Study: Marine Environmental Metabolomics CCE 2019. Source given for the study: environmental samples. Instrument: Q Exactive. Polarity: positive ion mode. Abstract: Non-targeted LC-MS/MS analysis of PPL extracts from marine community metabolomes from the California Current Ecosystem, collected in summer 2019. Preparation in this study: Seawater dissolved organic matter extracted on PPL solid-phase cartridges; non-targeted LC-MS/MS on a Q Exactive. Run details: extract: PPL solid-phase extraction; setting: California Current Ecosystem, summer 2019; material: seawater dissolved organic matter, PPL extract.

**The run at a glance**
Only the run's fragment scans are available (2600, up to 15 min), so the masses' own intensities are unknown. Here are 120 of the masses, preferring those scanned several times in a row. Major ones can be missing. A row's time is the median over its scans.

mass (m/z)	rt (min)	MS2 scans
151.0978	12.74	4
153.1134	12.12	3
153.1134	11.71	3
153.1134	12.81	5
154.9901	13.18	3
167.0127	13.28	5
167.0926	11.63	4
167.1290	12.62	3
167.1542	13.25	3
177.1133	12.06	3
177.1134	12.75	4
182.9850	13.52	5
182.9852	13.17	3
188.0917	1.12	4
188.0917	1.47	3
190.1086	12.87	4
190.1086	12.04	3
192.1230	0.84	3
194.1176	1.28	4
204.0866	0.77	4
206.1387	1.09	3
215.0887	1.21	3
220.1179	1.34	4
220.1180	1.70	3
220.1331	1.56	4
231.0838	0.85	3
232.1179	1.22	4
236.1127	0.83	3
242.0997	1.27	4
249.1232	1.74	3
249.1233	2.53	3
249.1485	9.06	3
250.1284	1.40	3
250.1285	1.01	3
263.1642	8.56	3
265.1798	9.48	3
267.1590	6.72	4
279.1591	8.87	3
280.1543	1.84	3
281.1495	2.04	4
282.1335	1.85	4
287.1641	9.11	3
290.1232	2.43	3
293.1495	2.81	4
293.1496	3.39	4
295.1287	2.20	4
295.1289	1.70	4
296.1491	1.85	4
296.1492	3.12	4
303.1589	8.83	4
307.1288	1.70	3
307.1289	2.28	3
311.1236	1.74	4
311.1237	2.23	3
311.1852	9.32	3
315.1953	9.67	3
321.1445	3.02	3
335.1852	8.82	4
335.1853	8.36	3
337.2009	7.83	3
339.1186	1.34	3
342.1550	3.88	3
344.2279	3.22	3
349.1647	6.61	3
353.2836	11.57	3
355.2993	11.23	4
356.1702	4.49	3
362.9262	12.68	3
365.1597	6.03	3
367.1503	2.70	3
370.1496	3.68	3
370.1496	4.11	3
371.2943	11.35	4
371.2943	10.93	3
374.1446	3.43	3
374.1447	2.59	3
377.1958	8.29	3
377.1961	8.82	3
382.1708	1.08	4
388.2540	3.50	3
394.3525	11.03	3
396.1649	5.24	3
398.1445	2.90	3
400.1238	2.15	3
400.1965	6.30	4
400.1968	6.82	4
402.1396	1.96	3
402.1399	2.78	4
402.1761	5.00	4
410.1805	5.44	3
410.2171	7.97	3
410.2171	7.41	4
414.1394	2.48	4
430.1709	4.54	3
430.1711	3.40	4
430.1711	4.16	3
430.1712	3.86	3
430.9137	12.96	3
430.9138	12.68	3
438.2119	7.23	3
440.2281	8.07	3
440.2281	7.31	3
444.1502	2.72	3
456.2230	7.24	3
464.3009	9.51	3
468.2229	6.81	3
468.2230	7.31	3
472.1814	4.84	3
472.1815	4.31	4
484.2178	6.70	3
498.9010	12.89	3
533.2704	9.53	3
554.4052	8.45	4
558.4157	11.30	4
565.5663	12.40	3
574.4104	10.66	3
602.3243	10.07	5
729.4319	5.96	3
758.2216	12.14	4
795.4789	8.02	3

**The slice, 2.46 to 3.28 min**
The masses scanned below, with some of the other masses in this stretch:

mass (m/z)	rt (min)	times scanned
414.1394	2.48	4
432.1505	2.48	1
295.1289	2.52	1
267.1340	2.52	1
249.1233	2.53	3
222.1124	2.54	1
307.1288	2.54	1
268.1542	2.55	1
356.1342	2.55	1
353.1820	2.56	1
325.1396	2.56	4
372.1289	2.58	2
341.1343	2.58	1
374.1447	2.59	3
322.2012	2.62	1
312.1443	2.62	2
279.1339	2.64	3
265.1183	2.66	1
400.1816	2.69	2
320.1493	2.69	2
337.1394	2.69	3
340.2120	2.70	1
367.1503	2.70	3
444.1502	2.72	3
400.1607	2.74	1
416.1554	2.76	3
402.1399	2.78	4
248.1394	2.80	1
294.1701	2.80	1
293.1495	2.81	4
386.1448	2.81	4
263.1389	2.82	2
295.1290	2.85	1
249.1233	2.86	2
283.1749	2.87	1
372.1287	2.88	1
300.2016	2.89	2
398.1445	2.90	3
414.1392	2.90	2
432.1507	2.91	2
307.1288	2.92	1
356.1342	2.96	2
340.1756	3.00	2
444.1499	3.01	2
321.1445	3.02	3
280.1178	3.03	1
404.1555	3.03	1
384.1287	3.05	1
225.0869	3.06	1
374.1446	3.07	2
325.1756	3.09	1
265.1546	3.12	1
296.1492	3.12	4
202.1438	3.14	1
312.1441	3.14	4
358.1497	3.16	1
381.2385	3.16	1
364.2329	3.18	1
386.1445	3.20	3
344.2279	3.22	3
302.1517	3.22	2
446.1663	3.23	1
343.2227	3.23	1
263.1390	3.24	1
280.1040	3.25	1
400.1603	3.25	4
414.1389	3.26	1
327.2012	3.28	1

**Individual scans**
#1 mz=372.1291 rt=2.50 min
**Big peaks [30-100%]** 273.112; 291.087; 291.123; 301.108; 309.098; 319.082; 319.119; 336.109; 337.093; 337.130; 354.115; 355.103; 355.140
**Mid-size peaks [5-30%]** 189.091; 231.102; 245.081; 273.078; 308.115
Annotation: The ion is C16H22NO9+.

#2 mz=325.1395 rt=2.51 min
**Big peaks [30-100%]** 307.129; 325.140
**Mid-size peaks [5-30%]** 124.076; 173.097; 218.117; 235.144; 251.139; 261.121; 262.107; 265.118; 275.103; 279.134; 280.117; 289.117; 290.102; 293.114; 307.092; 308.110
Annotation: The ion is C15H21N2O6+.

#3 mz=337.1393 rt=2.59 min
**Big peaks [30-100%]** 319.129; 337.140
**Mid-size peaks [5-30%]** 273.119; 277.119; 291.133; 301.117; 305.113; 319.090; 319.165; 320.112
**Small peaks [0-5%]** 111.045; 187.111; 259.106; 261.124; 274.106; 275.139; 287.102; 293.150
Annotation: The ion is C16H21N2O6+.

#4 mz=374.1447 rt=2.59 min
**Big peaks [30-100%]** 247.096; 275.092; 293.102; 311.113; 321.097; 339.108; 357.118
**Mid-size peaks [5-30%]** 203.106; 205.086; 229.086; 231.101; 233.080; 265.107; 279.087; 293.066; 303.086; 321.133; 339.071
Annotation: Ion C16H24NO9+, likely [M+NH4]+ of C16H20O9; structure open.

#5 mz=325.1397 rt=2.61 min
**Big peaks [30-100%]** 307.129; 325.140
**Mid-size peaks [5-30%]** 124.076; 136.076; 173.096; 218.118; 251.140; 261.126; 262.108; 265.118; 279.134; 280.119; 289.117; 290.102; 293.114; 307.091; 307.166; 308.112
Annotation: The ion is C15H21N2O6+.

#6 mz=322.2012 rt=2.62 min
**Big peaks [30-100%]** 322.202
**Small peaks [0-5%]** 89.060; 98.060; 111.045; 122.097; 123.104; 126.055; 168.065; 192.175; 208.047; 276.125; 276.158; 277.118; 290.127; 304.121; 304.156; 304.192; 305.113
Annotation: The ion is C18H28NO4+.

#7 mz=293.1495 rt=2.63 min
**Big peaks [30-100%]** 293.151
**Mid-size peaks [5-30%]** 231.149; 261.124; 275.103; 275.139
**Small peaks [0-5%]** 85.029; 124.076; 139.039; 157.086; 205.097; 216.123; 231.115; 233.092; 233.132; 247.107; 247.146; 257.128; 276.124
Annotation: The ion is C15H21N2O4+.

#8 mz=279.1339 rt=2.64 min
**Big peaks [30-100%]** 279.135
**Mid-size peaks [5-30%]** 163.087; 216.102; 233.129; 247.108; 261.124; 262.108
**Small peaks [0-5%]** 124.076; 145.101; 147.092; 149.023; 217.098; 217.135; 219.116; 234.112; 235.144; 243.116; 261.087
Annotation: The ion is C14H19N2O4+.

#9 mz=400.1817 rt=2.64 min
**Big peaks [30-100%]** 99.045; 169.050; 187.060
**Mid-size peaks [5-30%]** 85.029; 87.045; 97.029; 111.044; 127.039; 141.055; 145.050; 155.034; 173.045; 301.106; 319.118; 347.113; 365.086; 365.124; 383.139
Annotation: Ion C15H30NO11+, likely [M+NH4]+ of C15H26O11; structure open. Likely class: Organooxygen compounds.

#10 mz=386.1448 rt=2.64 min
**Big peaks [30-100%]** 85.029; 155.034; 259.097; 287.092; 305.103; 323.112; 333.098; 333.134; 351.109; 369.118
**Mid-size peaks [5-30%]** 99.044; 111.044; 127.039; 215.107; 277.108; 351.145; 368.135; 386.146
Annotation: The ion is C17H24NO9+.

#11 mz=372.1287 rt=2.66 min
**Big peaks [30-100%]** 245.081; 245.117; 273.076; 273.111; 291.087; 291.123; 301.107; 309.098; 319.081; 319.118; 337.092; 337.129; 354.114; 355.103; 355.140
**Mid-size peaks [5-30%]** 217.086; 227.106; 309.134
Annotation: The ion is C16H22NO9+.

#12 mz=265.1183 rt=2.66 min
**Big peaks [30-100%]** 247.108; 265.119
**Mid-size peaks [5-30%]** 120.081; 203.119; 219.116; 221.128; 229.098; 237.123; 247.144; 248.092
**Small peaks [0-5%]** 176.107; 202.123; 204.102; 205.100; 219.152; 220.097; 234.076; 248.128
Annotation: The ion is C13H17N2O4+.

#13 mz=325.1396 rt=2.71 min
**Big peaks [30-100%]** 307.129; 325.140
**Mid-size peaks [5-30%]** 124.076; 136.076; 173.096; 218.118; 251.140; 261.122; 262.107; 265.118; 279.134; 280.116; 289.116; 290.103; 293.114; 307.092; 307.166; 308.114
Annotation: The ion is C15H21N2O6+.

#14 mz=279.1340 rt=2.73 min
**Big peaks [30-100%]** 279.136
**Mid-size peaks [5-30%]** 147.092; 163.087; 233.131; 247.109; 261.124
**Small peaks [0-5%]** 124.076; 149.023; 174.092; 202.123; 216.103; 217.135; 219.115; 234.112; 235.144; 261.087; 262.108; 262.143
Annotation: The ion is C14H19N2O4+.

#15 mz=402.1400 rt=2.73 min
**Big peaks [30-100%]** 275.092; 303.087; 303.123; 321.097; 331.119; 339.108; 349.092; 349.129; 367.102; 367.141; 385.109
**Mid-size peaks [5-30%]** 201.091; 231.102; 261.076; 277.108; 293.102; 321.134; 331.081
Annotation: Ion C17H24NO10+, likely [M+NH4]+ of C17H20O10; structure open.

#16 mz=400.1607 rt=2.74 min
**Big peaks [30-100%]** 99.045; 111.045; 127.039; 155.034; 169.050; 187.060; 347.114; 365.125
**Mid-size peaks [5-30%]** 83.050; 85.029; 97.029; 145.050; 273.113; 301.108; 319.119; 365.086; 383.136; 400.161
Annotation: Ion C18H26NO9+, likely [M+NH4]+ of C18H22O9; structure open.

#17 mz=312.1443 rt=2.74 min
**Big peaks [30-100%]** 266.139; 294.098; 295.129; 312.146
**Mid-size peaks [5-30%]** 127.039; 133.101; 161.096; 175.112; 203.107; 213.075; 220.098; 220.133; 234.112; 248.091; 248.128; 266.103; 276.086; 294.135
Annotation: Ion C15H22NO6+, likely [M+H]+ of C15H21NO6; structure open.

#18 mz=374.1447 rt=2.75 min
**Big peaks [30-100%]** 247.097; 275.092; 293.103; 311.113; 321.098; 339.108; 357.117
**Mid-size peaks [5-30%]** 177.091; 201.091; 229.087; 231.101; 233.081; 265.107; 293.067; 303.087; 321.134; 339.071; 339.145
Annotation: Ion C16H24NO9+, likely [M+NH4]+ of C16H20O9; structure open.

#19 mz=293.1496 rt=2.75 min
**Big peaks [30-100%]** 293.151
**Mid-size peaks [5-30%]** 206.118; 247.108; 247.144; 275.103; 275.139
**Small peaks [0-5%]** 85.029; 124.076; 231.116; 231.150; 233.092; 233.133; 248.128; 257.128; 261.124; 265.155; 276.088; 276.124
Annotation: The ion is C15H21N2O4+.
Possible structures for C15H20N2O4 [M+H]+ (probability): 6% Epiderstatin, CC1CC(C)C(O)=NC1=CC(=O)CC1CC(=O)N=C(O)C1 | 5% Bripiodionen, CC(C)C1OC(=C2C(=O)C(CC(N)=O)N=C2O)C=CC1C | 89% not listed

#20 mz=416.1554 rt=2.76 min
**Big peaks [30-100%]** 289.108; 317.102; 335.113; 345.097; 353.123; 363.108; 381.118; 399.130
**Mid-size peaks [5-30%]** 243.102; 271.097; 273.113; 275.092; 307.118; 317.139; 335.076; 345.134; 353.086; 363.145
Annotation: Ion C18H26NO10+, likely [M+NH4]+ of C18H22O10; structure open.

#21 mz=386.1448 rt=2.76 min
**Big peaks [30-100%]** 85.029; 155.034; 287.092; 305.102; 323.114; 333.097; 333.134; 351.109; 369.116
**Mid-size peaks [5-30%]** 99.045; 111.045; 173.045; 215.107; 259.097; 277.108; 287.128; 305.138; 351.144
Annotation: Ion C17H24NO9+, likely [M+NH4]+ of C17H20O9; structure open.

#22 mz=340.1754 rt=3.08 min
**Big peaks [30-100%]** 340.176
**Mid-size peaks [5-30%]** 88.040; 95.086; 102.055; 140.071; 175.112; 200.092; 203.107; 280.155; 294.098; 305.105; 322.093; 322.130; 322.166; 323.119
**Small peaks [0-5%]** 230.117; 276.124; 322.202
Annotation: The ion is C17H26NO6+.

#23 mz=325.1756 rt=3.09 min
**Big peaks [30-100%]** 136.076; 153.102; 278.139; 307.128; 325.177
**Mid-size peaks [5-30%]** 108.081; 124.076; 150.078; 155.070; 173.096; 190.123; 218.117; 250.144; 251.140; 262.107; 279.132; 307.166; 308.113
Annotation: Best ion formula, uncertain: C16H25N2O5+.

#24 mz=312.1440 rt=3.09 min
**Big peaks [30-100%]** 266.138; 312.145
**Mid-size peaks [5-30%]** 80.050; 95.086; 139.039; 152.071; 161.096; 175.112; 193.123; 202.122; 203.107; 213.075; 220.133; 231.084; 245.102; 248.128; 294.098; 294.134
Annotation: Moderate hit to 3-Pyrrolidineacetic acid, 2-carboxy-4-[(1Z,3E,5R)-5-carboxy-1-methyl-1,3-hexadien-1-yl]-, (2S,3S,4S)-, OC(=O)C1NCC(C(C)=CC=CC(C)C(=O)O)C1CC(=O)O; C15H21NO6 as [M+H]+. The formula is firmer than the structure. Compound class: Carboxylic acids and derivatives.

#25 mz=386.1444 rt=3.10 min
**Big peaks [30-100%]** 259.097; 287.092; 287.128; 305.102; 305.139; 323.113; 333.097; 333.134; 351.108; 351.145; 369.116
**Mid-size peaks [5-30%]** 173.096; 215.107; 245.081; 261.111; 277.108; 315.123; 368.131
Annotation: Ion C17H24NO9+, likely [M+NH4]+ of C17H20O9; structure open.

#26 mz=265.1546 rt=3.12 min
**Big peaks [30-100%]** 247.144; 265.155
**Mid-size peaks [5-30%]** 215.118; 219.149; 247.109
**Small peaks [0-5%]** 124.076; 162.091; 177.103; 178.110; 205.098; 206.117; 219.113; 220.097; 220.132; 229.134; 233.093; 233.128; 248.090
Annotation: The ion is C14H21N2O3+.

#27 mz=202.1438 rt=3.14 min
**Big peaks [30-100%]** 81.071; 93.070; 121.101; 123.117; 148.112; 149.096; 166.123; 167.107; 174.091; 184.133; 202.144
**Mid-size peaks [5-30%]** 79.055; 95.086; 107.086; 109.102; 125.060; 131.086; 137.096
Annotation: Ion C10H20NO3+, likely [M+H]+ of C10H19NO3; structure open.

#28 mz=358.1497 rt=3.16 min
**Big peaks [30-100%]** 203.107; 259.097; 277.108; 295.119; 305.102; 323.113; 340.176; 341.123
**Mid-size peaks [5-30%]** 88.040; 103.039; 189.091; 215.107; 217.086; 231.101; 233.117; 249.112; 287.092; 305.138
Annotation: The ion is C16H24NO8+.

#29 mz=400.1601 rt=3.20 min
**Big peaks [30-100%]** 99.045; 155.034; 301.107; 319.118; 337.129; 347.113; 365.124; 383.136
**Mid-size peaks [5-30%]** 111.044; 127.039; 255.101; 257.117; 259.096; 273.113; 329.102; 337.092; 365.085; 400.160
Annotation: The ion is C18H26NO9+.

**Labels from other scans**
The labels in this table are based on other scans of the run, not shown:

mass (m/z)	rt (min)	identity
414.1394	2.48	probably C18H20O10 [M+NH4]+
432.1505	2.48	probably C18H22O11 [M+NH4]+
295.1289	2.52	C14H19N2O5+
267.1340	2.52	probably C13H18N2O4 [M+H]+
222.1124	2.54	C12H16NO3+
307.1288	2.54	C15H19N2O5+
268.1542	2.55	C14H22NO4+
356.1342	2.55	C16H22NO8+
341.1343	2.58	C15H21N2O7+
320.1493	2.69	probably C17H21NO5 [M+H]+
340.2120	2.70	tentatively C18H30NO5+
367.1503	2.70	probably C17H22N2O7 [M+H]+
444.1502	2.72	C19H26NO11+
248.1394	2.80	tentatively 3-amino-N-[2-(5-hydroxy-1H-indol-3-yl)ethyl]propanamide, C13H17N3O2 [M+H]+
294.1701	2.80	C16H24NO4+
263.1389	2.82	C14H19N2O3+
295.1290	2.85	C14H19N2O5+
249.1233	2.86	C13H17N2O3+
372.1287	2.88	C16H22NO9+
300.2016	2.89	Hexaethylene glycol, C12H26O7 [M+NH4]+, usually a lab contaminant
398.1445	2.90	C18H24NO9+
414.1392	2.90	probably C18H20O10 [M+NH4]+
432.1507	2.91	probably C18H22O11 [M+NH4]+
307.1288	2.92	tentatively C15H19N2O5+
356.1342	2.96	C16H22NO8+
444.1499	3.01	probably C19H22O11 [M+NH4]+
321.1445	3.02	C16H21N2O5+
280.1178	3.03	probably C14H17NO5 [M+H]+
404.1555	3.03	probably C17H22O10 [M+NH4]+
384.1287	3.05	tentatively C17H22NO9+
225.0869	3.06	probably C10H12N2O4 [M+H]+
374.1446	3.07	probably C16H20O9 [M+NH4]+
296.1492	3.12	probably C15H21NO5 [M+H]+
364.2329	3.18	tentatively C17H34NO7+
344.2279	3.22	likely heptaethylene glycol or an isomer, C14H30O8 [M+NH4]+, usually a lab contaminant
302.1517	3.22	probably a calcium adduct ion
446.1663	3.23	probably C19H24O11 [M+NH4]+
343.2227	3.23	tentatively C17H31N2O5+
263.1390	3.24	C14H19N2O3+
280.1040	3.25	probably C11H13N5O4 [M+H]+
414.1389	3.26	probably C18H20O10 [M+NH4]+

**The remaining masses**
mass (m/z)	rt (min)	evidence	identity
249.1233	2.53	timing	probably [M+H-H2O]+ of the molecule that gives 267.1340 (C13H18N2O4)
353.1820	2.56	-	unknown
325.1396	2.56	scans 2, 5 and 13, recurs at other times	C15H21N2O6+ (perhaps background, or a peak's tail)
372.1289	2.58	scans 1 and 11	C16H22NO9+
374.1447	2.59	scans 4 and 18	probably C16H20O9 [M+NH4]+
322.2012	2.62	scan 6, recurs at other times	C18H28NO4+ (perhaps background, or a peak's tail)
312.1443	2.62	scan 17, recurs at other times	probably C15H21NO6 [M+H]+ (perhaps background, or a peak's tail)
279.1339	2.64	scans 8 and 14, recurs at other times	C14H19N2O4+ (perhaps background, or a peak's tail)
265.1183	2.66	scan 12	C13H17N2O4+
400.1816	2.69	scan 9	probably C15H26O11 [M+NH4]+
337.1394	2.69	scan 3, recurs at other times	C16H21N2O6+ (perhaps background, or a peak's tail)
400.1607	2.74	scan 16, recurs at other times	probably C18H22O9 [M+NH4]+ (perhaps background, or a peak's tail)
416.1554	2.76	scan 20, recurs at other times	probably C18H22O10 [M+NH4]+ (perhaps background, or a peak's tail)
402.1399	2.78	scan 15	probably C17H20O10 [M+NH4]+
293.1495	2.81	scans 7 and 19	C15H21N2O4+
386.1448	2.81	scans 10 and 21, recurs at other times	probably C17H20O9 [M+NH4]+ (perhaps background, or a peak's tail)
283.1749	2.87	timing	probably [M+H]+ of the molecule that gives 300.2016 (Hexaethylene glycol), usually a lab contaminant
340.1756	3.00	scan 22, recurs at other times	C17H26NO6+ (perhaps background, or a peak's tail)
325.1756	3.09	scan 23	tentatively C16H25N2O5+
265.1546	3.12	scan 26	C14H21N2O3+
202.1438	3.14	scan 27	probably C10H19NO3 [M+H]+
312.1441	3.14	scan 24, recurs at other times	tentatively 3-Pyrrolidineacetic acid, 2-carboxy-4-[(1Z,3E,5R)-5-carboxy-1-methyl-1,3-hexadien-1-yl]-, (2S,3S,4S)- or an isomer, C15H21NO6 [M+H]+ (perhaps background, or a peak's tail)
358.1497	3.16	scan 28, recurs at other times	C16H24NO8+ (perhaps background, or a peak's tail)
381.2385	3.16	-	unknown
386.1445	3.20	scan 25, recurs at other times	probably C17H20O9 [M+NH4]+ (perhaps background, or a peak's tail)
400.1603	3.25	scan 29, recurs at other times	C18H26NO9+ (perhaps background, or a peak's tail)
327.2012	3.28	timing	probably [M+H]+ of the molecule that gives 344.2279 (likely heptaethylene glycol or an isomer), usually a lab contaminant

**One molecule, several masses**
- At 2.52 min, 2 masses probably come from one molecule, C13H18N2O4: 267.1340 [M+H]+ and 249.1233 [M+H-H2O]+.
- At 2.89 min, 2 masses probably come from one molecule, Hexaethylene glycol (C12H26O7), usually a lab contaminant: 300.2016 [M+NH4]+ and 283.1749 [M+H]+.
- At 3.22 min, 2 masses probably come from one molecule, likely heptaethylene glycol or an isomer (C14H30O8), usually a lab contaminant: 344.2279 [M+NH4]+ and 327.2012 [M+H]+.